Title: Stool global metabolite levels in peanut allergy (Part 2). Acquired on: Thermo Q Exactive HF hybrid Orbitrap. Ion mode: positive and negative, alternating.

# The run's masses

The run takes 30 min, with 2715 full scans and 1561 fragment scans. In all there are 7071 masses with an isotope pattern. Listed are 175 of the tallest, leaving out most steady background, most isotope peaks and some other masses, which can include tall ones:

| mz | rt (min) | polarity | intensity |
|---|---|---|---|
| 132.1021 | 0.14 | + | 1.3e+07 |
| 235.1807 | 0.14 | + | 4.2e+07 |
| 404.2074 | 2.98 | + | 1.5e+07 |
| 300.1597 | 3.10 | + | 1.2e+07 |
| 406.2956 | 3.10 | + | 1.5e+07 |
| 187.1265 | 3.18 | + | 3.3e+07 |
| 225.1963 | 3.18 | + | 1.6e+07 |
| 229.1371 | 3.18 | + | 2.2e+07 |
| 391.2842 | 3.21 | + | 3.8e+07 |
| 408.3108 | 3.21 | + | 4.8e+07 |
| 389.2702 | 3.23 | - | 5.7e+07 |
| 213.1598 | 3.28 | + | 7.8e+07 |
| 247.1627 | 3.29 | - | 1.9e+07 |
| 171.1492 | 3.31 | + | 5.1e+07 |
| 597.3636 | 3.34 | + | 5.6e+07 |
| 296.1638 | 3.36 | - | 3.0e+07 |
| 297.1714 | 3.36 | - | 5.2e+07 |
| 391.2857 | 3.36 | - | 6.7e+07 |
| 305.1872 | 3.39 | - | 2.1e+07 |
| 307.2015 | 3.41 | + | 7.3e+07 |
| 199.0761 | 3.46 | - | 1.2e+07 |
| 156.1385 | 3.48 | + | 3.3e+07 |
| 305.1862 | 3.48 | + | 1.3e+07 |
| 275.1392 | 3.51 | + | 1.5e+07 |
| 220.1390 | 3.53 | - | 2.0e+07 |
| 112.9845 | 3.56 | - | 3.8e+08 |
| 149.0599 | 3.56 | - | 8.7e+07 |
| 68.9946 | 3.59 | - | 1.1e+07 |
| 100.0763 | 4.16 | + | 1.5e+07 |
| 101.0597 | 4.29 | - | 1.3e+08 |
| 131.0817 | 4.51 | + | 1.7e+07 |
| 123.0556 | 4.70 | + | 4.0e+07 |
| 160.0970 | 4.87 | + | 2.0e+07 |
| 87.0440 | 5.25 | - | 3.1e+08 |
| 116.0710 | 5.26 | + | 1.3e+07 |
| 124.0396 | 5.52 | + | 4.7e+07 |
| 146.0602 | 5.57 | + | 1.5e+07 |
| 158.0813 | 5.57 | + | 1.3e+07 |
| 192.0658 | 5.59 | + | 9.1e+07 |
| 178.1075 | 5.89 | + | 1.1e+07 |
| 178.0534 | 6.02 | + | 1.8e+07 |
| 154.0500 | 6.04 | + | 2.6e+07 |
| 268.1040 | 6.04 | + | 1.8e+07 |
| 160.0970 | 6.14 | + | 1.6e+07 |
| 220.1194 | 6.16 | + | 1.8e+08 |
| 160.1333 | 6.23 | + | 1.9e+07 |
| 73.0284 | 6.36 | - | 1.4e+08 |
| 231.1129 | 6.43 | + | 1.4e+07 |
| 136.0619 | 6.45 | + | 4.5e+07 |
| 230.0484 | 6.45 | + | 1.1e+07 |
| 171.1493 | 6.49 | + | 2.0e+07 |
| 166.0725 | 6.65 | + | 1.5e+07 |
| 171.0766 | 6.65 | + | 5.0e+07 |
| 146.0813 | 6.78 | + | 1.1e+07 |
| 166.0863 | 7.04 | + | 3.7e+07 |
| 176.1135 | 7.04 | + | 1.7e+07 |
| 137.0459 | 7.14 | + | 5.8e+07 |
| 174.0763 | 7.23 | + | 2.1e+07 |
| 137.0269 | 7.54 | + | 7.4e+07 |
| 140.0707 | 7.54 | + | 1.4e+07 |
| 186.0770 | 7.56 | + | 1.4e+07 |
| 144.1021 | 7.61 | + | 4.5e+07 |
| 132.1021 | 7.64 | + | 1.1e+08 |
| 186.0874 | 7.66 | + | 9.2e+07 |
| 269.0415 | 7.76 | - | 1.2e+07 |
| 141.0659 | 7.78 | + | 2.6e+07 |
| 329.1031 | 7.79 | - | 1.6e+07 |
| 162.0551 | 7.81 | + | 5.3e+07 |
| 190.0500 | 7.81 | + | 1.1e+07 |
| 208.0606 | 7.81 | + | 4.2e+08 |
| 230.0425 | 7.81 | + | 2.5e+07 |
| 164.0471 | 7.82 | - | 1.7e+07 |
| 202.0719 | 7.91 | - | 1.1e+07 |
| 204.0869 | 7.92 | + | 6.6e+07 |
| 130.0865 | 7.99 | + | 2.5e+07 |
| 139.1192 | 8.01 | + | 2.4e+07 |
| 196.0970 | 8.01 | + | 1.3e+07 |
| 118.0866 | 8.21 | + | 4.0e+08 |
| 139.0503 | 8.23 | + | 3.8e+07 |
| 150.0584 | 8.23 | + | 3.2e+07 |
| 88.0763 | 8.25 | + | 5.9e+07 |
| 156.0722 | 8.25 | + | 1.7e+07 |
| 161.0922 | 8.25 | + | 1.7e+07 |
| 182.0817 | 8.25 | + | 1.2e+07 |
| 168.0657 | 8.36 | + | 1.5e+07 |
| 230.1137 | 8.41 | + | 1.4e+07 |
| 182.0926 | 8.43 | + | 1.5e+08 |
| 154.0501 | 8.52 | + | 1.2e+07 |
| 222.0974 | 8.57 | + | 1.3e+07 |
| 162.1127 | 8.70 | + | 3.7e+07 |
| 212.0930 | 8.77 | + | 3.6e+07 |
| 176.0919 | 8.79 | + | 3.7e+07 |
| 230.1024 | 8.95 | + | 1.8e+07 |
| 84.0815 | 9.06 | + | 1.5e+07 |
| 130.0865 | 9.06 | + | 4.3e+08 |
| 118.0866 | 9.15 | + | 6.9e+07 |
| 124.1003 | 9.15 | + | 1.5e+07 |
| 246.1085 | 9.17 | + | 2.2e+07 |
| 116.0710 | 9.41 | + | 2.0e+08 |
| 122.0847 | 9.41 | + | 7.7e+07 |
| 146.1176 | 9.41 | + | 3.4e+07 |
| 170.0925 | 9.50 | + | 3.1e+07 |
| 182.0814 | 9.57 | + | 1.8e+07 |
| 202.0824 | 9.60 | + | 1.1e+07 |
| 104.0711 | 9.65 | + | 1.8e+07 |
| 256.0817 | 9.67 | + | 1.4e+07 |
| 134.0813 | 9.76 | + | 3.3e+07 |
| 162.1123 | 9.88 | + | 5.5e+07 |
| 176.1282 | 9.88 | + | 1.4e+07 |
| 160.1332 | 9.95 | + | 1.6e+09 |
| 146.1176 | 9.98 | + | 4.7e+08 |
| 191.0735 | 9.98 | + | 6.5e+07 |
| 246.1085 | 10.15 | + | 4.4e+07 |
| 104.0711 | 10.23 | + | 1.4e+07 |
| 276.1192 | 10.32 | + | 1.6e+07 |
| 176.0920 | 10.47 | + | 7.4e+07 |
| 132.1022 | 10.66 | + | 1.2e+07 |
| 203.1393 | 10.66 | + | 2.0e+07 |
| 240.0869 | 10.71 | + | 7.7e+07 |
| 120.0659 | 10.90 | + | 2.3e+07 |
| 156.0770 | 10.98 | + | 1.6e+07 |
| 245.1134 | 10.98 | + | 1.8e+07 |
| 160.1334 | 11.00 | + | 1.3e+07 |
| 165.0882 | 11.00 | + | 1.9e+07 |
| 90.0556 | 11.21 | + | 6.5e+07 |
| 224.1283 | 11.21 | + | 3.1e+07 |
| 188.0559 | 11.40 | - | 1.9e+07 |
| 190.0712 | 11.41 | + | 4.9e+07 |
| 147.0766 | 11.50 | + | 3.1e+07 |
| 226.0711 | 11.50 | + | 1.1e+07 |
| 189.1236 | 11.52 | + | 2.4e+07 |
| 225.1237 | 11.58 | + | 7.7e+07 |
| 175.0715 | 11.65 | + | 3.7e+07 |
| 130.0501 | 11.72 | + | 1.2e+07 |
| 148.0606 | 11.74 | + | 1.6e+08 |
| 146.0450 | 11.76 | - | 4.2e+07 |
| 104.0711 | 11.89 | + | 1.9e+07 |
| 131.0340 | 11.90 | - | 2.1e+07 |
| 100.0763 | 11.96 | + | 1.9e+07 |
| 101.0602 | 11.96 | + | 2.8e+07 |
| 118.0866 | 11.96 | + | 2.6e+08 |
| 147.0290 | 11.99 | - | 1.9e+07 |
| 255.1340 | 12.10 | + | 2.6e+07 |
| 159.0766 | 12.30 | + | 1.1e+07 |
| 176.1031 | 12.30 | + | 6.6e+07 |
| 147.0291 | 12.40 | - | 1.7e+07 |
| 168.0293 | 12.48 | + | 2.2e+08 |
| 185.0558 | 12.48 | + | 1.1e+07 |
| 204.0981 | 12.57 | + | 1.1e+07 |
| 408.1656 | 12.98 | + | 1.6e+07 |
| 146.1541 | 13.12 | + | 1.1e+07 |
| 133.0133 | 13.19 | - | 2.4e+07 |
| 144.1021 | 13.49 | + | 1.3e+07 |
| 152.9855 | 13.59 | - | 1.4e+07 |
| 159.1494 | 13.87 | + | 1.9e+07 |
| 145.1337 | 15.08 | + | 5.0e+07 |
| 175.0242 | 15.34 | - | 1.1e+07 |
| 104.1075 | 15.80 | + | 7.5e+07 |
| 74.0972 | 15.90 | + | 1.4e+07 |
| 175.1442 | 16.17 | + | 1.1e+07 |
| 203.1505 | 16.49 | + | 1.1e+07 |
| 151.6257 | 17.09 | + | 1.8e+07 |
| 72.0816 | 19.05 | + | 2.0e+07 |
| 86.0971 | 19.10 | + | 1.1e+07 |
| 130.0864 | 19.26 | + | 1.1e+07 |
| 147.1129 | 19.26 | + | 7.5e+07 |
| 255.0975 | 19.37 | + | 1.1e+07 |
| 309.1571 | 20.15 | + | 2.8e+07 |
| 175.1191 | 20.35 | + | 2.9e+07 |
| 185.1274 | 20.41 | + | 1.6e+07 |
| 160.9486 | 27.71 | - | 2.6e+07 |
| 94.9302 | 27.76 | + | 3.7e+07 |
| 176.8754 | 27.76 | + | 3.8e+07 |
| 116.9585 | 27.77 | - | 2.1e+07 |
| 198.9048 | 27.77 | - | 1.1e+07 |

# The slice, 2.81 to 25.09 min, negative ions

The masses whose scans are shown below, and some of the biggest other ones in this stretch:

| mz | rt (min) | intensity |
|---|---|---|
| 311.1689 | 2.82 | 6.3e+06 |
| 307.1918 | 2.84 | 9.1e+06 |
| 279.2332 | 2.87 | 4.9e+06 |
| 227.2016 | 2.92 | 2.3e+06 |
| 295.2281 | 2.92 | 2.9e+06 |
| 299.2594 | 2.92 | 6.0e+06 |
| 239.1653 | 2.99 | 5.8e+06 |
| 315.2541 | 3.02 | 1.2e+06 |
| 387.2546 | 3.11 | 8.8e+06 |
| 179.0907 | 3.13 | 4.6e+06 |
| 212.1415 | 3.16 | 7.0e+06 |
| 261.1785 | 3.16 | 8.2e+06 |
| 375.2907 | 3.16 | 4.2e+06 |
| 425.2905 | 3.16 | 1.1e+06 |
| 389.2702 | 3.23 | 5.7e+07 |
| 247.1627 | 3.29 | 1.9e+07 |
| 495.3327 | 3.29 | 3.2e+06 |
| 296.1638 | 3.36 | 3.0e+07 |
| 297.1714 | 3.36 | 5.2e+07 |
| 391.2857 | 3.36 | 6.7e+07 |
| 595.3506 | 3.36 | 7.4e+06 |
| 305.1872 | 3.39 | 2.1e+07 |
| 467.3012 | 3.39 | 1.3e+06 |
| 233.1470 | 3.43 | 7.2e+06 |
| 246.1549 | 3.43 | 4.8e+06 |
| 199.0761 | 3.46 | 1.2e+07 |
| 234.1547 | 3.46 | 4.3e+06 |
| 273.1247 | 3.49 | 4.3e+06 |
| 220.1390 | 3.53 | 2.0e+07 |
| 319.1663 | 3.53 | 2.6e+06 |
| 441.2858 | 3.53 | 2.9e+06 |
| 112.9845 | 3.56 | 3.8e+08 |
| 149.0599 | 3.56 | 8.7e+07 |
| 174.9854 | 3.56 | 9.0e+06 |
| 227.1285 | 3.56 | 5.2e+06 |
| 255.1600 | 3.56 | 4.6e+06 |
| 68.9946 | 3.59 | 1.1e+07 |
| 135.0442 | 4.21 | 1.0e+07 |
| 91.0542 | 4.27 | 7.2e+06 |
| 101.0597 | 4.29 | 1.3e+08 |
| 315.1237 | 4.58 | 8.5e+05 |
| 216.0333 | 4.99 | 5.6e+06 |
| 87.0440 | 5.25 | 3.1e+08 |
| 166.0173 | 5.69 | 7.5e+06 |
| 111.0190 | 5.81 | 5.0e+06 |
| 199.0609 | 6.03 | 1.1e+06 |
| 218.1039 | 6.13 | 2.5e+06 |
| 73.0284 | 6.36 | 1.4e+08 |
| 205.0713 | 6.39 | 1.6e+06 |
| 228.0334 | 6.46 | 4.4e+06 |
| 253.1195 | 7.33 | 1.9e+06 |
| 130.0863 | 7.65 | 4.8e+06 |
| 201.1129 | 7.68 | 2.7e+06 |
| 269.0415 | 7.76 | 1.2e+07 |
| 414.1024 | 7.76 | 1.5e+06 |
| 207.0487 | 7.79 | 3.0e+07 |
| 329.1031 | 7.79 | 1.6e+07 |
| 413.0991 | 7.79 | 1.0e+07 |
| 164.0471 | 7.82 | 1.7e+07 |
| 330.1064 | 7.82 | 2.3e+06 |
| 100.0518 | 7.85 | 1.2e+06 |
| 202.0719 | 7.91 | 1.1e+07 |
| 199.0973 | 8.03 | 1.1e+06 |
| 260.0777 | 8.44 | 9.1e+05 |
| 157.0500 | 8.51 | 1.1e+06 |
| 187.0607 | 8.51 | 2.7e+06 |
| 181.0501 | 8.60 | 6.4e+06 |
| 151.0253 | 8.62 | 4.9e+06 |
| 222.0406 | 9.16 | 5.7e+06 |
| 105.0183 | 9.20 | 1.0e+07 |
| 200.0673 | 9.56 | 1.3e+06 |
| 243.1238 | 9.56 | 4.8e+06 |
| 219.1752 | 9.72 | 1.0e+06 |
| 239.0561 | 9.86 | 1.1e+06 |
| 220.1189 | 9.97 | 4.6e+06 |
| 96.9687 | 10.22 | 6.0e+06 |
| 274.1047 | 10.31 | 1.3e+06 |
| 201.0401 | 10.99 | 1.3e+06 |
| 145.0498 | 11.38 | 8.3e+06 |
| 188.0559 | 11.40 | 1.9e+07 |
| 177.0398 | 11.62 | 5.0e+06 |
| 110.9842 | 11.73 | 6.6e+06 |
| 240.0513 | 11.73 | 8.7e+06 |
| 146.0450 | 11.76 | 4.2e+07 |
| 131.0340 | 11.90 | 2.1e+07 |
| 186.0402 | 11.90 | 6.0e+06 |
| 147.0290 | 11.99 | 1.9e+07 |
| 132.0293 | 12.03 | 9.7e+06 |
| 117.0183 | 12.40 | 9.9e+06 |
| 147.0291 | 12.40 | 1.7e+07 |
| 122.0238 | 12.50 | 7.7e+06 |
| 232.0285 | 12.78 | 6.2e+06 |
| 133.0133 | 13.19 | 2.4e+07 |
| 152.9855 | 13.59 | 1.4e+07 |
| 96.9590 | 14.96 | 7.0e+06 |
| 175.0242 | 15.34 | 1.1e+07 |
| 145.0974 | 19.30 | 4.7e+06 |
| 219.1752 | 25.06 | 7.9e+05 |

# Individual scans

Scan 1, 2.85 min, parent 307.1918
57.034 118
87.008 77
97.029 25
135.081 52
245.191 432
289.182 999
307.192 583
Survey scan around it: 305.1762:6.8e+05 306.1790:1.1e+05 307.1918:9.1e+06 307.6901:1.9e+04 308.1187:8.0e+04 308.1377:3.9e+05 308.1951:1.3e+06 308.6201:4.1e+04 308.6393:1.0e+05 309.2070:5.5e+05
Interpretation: Best ion formula, uncertain: C18H27O4-. Another ion of the same compound would help confirm this.
Peak formulas, by exact mass: 245.191 = C17H25O- | 289.182 = C18H25O3- | 307.192 = C18H27O4- (precursor)

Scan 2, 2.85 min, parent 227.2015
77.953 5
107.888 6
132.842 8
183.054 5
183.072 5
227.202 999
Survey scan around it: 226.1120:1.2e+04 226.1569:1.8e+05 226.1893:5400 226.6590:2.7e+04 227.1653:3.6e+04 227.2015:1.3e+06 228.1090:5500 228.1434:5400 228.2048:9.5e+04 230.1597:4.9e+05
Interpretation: Best ion formula, uncertain: C14H27O2-.

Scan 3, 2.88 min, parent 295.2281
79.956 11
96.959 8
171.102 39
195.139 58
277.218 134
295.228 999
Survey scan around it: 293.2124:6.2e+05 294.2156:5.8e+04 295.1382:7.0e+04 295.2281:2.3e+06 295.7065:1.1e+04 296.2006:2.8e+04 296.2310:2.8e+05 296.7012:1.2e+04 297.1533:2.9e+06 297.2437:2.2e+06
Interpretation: A weak lead: FA 18:2;O, C18H32O3, [M-H]-.
Peak formulas, by exact mass: 171.102 = C9H15O3- | 195.139 = C12H19O2- | 277.218 = C18H29O2- | 295.228 = C18H31O3- (precursor)

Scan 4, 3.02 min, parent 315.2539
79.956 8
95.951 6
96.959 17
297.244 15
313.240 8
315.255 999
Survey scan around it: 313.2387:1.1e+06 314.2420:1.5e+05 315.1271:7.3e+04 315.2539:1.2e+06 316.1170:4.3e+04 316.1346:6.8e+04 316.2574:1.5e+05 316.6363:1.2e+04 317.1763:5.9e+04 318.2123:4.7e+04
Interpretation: The ion is C18H35O4-. A better scan would help confirm this.

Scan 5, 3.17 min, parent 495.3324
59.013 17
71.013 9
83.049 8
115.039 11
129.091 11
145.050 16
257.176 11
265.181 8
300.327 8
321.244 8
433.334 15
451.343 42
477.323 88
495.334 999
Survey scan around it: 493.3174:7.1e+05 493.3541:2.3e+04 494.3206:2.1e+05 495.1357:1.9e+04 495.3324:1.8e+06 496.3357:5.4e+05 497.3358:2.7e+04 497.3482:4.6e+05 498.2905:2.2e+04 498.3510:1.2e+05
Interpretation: C28H47O7-; most likely C28H48O7 as [M-H]-. No structure assigned.
Peak formulas, by exact mass: 145.050 = C6H9O4- | 257.176 = C14H25O4- | 265.181 = C16H25O3- | 321.244 = C20H33O3- | 433.334 = C27H45O4- | 451.343 = C27H47O5- | 477.323 = C28H45O6- | 495.334 = C28H47O7- (precursor)

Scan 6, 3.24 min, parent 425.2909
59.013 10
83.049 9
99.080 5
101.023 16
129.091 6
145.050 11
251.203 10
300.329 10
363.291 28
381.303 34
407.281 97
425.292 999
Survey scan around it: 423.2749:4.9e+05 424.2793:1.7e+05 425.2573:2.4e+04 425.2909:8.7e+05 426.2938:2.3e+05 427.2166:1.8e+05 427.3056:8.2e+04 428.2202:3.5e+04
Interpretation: C24H41O6-; most likely C24H42O6 as [M-H]-. No structure assigned.
Peak formulas, by exact mass: 145.050 = C6H9O4- | 251.203 = C16H27O2- | 363.291 = C23H39O3- | 381.303 = C23H41O4- | 407.281 = C24H39O5- | 425.292 = C24H41O6- (precursor)

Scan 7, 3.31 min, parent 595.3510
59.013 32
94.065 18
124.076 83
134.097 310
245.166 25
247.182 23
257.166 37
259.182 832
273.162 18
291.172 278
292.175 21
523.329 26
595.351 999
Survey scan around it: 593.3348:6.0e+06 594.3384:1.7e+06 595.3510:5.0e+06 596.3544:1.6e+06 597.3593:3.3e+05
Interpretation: [M-H]- of C33H48N4O6, probably Stercobilinogen, CCC1C(=O)NC(Cc2[nH]c(Cc3[nH]c(CC4NC(=O)C(C)C4CC)c(C)c3CCC(=O)O)c(CCC(=O)O)c2C)C1C. Class: Tetrapyrroles and derivatives.
Peak formulas, by exact mass: 124.076 = C5H8N4-• | 257.166 = C16H21N2O- | 259.182 = C16H23N2O- | 291.172 = C16H23N2O3- | 595.351 = C33H47N4O6- (precursor)
Structure candidates for C33H48N4O6 [M-H]-, most likely first: Stercobilinogen, CCC1C(=O)NC(Cc2[nH]c(Cc3[nH]c(CC4NC(=O)C(C)C4CC)c(C)c3CCC(=O)O)c(CCC(=O)O)c2C)C1C, p=0.73 | none of these, p=0.27

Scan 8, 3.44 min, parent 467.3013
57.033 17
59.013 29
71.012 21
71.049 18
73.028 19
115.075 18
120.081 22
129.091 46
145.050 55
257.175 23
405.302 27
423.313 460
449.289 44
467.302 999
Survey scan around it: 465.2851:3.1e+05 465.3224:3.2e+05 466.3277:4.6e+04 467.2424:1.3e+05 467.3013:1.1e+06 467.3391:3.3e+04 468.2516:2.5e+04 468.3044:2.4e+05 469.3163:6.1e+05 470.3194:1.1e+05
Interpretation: [M+CH3COO]- of C24H40O5; a weak lead is cholic acid, CC(CCC(=O)O)C1CCC2C3C(O)CC4CC(O)CCC4(C)C3CC(O)C12C or something close to it. Another ion of the same compound would help confirm this.
Peak formulas, by exact mass: 129.091 = C7H13O2- | 257.175 = C14H25O4- | 405.302 = C25H41O4- | 423.313 = C25H43O5- | 449.289 = C26H41O6- | 467.302 = C26H43O7- (precursor)

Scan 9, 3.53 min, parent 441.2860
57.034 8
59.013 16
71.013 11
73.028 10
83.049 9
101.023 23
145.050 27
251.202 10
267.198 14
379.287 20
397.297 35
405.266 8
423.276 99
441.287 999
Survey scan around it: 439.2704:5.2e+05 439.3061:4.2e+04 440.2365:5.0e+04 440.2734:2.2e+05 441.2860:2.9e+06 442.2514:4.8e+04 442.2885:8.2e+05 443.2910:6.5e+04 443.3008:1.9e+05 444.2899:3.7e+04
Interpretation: Losses from the precursor: H2O to 423.276, CO2 to 397.297.

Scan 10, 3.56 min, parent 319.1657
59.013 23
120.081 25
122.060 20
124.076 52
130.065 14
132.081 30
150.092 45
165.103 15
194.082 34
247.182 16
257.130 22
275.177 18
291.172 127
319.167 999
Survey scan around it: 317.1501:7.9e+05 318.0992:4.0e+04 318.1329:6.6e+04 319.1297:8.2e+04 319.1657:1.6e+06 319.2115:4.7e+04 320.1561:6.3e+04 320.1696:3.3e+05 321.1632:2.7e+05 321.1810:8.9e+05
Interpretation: The ion is C17H23N2O4-.
Peak formulas, by exact mass: 120.081 = C8H10N- | 150.092 = C9H12NO- | 165.103 = C9H13N2O- | 194.082 = C10H12NO3- | 247.182 = C15H23N2O- | 257.130 = C15H17N2O2- | 275.177 = C16H23N2O2- | 291.172 = C16H23N2O3- | 319.167 = C17H23N2O4- (precursor)

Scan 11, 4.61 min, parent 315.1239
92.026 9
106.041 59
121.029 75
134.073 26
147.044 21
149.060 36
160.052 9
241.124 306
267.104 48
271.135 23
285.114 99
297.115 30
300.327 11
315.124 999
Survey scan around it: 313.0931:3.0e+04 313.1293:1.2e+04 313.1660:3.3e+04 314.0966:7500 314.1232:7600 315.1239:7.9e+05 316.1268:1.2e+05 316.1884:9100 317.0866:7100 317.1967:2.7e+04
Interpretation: Losses from the precursor: CH2O to 285.114, C2H2O3 to 241.124. Fragments with one fitting formula: 134.073 C7H8N3-.

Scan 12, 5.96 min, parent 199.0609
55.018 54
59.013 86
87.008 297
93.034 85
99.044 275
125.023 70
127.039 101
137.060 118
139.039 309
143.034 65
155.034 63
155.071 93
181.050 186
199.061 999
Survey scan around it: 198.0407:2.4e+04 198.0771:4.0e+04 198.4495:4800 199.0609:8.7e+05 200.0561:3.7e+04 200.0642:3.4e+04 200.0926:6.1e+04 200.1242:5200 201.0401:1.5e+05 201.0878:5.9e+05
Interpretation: Best ion formula, uncertain: C9H11O5-. This spectrum alone may not be enough to confirm it.

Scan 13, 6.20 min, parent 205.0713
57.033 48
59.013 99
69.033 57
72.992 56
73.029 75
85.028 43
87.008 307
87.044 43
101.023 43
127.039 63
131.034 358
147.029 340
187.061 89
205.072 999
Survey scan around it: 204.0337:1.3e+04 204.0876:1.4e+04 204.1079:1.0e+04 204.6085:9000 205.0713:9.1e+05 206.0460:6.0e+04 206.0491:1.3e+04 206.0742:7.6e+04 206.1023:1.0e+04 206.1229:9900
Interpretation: Losses from the precursor: H2O to 187.061, C5H8O4 to 73.029, C6H10O4 to 59.013.

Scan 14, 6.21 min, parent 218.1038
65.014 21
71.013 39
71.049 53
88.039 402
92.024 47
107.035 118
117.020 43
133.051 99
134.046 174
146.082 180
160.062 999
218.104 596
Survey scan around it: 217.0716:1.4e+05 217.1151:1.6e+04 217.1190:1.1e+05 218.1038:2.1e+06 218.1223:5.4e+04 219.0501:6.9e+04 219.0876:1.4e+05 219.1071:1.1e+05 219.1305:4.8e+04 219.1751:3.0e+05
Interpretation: Best ion formula, uncertain: C9H16NO5-. This spectrum alone may not be enough to confirm it.
Peak formulas, by exact mass: 107.035 = C3H7O4- | 117.020 = C4H5O4- | 133.051 = C5H9O4- | 134.046 = C4H8NO4- | 146.082 = C6H12NO3- | 160.062 = C6H10NO4- | 218.104 = C9H16NO5- (precursor)

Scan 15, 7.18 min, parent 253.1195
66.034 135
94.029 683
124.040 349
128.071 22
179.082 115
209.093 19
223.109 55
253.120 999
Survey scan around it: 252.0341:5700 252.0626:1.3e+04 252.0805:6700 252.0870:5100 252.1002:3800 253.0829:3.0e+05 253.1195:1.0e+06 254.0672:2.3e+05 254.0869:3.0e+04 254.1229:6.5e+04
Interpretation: The ion is C12H17N2O4-. A better scan would help confirm this.

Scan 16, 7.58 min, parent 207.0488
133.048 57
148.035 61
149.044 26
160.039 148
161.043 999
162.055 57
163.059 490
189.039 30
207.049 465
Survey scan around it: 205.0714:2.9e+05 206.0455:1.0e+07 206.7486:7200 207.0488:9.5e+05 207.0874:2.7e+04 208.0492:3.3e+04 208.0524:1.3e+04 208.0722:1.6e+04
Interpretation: The ion is best explained as C11H11O2S-.
Peak formulas, by exact mass: 161.043 = C10H9S- | 163.059 = C10H11S- | 207.049 = C11H11O2S- (precursor)

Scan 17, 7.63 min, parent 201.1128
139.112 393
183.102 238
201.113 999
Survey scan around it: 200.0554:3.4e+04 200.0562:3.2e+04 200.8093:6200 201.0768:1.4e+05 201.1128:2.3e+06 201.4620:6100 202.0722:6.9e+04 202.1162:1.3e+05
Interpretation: Sebacic acid, C10H18O4, [M-H]-, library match (level 2). SMILES O=C(O)CCCCCCCCC(=O)O Shorthand FA 10:1;O2. Belongs to Lipids and lipid-like molecules > Fatty Acyls.
Peak formulas, by exact mass: 183.102 = C10H15O3- | 201.113 = C10H17O4- (precursor)

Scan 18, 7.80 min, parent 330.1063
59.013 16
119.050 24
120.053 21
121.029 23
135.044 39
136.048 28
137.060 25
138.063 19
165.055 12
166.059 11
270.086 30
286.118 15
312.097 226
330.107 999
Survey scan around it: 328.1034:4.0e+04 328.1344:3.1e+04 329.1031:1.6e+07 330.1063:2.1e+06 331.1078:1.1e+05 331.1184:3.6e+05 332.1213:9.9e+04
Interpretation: Best ion formula, uncertain: C18H17O6-. What was isolated is the M+1 isotope of that ion.

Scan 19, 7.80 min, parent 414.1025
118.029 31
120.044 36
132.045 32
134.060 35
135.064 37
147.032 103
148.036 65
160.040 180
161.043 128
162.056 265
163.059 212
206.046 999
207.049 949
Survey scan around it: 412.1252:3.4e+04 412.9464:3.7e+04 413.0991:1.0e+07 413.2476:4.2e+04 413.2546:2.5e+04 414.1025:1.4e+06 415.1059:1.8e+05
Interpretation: Best ion formula, uncertain: C20H17N2O8-. What was isolated is the M+1 isotope of that ion.

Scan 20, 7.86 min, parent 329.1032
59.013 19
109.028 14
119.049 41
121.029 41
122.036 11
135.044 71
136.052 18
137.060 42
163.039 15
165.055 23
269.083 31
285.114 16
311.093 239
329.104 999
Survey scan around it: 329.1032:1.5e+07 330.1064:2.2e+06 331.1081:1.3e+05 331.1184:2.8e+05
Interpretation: Best ion formula, uncertain: C18H17O6-. Another ion of the same compound would help confirm this.
Peak formulas, by exact mass: 163.039 = C9H7O3- | 165.055 = C9H9O3- | 269.083 = C16H13O4- | 285.114 = C17H17O4- | 311.093 = C18H15O5- | 329.104 = C18H17O6- (precursor)

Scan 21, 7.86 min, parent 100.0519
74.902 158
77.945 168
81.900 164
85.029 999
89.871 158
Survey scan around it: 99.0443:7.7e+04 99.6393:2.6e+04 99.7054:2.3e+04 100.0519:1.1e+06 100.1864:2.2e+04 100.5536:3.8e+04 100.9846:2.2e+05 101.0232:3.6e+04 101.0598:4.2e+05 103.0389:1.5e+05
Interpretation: Best ion formula, uncertain: C3H6N3O-.

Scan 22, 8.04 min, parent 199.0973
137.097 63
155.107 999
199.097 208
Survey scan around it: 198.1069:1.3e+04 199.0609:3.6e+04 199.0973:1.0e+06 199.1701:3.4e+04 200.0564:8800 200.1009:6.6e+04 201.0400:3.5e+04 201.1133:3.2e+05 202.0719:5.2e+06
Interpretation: C10H15O4-; most likely C10H16O4 as [M-H]-. No structure assigned.
Peak formulas, by exact mass: 137.097 = C9H13O- | 155.107 = C9H15O2- | 199.097 = C10H15O4- (precursor)

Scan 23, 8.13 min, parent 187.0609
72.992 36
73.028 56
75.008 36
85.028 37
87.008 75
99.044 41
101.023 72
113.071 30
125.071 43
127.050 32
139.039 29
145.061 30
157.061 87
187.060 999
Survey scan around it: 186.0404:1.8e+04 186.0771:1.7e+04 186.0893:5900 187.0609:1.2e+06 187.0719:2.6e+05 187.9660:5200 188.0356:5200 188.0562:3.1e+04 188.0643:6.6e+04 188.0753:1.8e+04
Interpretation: Best ion formula, uncertain: C8H11O5-.

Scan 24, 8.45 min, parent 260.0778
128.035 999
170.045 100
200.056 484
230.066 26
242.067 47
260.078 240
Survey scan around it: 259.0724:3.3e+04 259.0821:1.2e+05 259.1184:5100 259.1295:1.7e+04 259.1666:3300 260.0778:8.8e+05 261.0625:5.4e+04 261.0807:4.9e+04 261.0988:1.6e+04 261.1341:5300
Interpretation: The ion is C10H14NO7-.

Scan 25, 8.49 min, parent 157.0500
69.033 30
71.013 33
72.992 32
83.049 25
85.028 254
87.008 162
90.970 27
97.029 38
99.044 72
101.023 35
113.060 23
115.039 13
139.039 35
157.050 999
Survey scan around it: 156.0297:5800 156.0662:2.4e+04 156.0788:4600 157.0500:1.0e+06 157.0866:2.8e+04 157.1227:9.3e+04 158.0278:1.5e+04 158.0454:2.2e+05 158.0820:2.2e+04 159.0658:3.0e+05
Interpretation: Best ion formula, uncertain: C7H9O4-.

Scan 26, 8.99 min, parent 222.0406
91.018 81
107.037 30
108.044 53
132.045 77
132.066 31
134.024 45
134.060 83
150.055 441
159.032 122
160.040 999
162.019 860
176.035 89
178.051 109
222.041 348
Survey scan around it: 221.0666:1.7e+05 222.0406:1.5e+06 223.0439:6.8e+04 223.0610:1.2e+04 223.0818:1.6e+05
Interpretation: Losses from the precursor: CO2 to 178.051, C2H4O2 to 162.019.

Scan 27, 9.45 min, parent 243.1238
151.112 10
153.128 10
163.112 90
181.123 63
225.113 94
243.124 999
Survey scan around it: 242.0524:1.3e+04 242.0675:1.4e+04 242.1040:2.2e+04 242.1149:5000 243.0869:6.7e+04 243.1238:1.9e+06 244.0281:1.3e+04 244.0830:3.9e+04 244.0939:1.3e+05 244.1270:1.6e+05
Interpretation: C12H19O5-; most likely C12H20O5 as [M-H]-. No structure assigned.
Peak formulas, by exact mass: 153.128 = C10H17O- | 163.112 = C11H15O- | 181.123 = C11H17O2- | 225.113 = C12H17O4- | 243.124 = C12H19O5- (precursor)

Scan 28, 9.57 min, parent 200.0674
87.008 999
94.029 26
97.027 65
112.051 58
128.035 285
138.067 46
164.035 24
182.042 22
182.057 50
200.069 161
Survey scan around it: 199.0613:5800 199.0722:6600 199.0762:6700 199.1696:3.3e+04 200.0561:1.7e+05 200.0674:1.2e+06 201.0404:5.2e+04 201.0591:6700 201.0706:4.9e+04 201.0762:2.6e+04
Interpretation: Ranked ion formulas (unconfirmed): C7H10N3O4-, score 0.76. If right, neutral C7H11N3O4, [M-H]-. Under C7H10N3O4-: fragment formulas: 182.057 C7H8N3O3-, 138.067 C6H8N3O-, 128.035 C5H6NO3-.

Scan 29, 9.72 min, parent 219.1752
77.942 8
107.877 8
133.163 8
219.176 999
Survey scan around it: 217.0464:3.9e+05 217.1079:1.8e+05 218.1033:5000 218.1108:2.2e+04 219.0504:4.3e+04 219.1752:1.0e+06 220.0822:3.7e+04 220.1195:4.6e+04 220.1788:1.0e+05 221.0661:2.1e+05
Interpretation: Best ion formula, uncertain: C15H23O-.

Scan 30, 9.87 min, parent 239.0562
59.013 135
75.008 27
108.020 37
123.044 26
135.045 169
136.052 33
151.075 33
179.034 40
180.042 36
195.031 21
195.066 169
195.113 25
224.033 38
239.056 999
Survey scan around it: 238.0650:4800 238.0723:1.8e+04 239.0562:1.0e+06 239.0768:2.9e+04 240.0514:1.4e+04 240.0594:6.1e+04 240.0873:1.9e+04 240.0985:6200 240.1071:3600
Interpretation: Best ion formula, uncertain: C11H11O6-.
Peak formulas, by exact mass: 135.045 = C8H7O2- | 179.034 = C9H7O4- | 180.042 = C9H8O4-• | 195.066 = C10H11O4- | 224.033 = C10H8O6-• | 239.056 = C11H11O6- (precursor)

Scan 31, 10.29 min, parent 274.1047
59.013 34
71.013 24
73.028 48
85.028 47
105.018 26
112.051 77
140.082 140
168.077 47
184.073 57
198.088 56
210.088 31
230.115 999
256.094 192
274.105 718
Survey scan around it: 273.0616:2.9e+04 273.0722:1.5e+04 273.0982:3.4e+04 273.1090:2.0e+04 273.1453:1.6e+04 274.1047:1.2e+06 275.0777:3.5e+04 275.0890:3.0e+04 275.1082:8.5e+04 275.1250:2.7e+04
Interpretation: C10H16N3O6-; most likely C10H17N3O6 as [M-H]-. No structure assigned.
Peak formulas, by exact mass: 140.082 = C6H10N3O- | 168.077 = C7H10N3O2- | 184.073 = C7H10N3O3- | 198.088 = C8H12N3O3- | 230.115 = C9H16N3O4- | 256.094 = C10H14N3O5- | 274.105 = C10H16N3O6- (precursor)

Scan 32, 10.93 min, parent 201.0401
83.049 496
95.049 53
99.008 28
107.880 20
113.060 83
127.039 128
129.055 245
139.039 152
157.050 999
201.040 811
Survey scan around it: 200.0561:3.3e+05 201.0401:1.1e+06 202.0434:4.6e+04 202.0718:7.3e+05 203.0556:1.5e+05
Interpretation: Best ion formula, uncertain: C8H9O6-. Another ion of the same compound would help confirm this.
Peak formulas, by exact mass: 113.060 = C6H9O2- | 127.039 = C6H7O3- | 139.039 = C7H7O3- | 157.050 = C7H9O4- | 201.040 = C8H9O6- (precursor)

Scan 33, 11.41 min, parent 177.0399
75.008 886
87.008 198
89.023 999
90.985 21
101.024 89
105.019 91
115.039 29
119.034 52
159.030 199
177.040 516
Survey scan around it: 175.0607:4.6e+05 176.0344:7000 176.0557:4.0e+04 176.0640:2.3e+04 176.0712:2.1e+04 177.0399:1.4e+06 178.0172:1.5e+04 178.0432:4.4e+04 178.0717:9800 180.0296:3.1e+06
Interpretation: Losses from the precursor: H2O to 159.030. Fragments with one fitting formula: 105.019 C3H5O4-.

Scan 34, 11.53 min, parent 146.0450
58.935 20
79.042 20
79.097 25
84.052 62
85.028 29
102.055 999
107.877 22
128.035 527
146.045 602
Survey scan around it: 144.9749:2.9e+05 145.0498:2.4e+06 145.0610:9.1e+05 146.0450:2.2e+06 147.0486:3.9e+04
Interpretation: Losses from the precursor: H2O to 128.035, CO2 to 102.055.

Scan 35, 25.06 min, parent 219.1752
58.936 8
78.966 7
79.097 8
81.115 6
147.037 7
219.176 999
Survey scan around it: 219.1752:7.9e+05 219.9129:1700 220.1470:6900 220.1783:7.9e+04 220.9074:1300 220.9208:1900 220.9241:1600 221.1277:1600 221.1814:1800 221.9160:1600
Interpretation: Best ion formula, uncertain: C15H23O-.

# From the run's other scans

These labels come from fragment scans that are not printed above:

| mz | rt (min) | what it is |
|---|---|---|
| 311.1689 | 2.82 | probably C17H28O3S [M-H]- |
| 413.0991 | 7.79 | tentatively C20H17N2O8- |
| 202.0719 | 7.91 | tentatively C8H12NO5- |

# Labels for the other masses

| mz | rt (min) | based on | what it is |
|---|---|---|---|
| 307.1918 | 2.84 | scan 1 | tentatively C18H27O4- |
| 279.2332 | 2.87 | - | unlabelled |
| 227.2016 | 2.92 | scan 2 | tentatively C14H27O2- |
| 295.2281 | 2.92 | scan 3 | tentatively FA 18:2;O, C18H32O3 [M-H]- |
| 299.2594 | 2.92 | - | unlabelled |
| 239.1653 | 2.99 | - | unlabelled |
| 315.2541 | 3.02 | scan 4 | probably C18H35O4- |
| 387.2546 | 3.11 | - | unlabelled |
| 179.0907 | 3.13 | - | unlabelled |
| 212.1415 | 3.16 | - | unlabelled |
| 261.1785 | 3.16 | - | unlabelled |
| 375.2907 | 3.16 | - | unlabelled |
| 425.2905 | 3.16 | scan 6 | probably C24H42O6 [M-H]- |
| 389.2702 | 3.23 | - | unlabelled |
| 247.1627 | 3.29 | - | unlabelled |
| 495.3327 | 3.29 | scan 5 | probably C28H48O7 [M-H]- |
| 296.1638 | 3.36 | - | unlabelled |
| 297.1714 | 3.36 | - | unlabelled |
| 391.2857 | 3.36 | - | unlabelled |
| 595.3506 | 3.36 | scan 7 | likely Stercobilinogen, C33H48N4O6 [M-H]- |
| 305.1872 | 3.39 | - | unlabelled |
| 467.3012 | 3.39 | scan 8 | tentatively cholic acid or an isomer, C24H40O5 [M+CH3COO]- |
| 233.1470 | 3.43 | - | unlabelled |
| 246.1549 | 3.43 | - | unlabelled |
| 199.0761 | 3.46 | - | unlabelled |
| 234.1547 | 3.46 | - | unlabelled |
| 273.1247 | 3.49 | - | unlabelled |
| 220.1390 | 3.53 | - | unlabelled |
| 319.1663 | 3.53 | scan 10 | C17H23N2O4- |
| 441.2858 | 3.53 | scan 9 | unlabelled |
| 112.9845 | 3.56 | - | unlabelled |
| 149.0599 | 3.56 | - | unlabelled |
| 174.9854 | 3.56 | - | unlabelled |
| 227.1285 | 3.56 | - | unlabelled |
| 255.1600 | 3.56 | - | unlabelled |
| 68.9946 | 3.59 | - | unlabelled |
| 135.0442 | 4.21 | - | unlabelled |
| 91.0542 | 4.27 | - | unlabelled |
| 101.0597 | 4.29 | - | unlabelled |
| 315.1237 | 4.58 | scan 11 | unlabelled |
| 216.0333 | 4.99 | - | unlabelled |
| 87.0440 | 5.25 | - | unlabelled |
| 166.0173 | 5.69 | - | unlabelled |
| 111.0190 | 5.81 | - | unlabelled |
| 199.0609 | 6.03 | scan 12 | tentatively C9H11O5- |
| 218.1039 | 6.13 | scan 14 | tentatively C9H16NO5- |
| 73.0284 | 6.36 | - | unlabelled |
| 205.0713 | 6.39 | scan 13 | unlabelled |
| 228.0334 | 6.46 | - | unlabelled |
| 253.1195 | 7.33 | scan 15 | probably C12H17N2O4- |
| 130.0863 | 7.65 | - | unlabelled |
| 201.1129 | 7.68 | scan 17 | putatively Sebacic acid, C10H18O4 [M-H]- |
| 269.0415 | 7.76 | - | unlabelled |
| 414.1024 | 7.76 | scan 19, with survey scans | probably an isotope peak of 413.0991 |
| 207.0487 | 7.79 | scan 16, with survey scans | probably an isotope peak of 206.0455, and not the ion that its scan alone suggests |
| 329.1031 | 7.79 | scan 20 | tentatively C18H17O6- |
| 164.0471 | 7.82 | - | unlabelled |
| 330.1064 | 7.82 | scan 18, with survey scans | probably an isotope peak of 329.1031 |
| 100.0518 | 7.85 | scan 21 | tentatively C3H6N3O- |
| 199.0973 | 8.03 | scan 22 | probably C10H16O4 [M-H]- |
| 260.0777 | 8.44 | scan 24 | probably C10H14NO7- |
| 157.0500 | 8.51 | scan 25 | tentatively C7H9O4- |
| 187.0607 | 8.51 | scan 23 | tentatively C8H11O5- |
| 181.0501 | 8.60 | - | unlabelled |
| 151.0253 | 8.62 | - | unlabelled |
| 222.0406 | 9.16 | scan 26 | unlabelled |
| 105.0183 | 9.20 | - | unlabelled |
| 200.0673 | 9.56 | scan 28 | unlabelled |
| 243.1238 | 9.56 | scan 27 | probably C12H20O5 [M-H]- |
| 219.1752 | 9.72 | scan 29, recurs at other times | tentatively C15H23O- (perhaps background, or a peak's tail) |
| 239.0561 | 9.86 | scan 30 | tentatively C11H11O6- |
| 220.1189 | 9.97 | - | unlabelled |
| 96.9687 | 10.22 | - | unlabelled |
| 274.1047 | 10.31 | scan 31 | probably C10H17N3O6 [M-H]- |
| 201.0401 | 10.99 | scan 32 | tentatively C8H9O6- |
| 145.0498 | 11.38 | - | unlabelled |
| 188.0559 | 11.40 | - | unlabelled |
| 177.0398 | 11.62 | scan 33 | unlabelled |
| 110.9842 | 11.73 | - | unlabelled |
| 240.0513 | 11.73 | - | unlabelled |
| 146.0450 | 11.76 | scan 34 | unlabelled |
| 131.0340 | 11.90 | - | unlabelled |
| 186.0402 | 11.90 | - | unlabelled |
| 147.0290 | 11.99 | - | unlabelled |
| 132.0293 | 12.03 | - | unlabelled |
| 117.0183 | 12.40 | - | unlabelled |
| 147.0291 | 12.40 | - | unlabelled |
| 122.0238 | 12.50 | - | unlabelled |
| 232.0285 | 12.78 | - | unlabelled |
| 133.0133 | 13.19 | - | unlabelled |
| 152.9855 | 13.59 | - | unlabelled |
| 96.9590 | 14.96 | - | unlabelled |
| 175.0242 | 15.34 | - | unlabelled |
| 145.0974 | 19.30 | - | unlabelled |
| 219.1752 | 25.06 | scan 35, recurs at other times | tentatively C15H23O- (perhaps background, or a peak's tail) |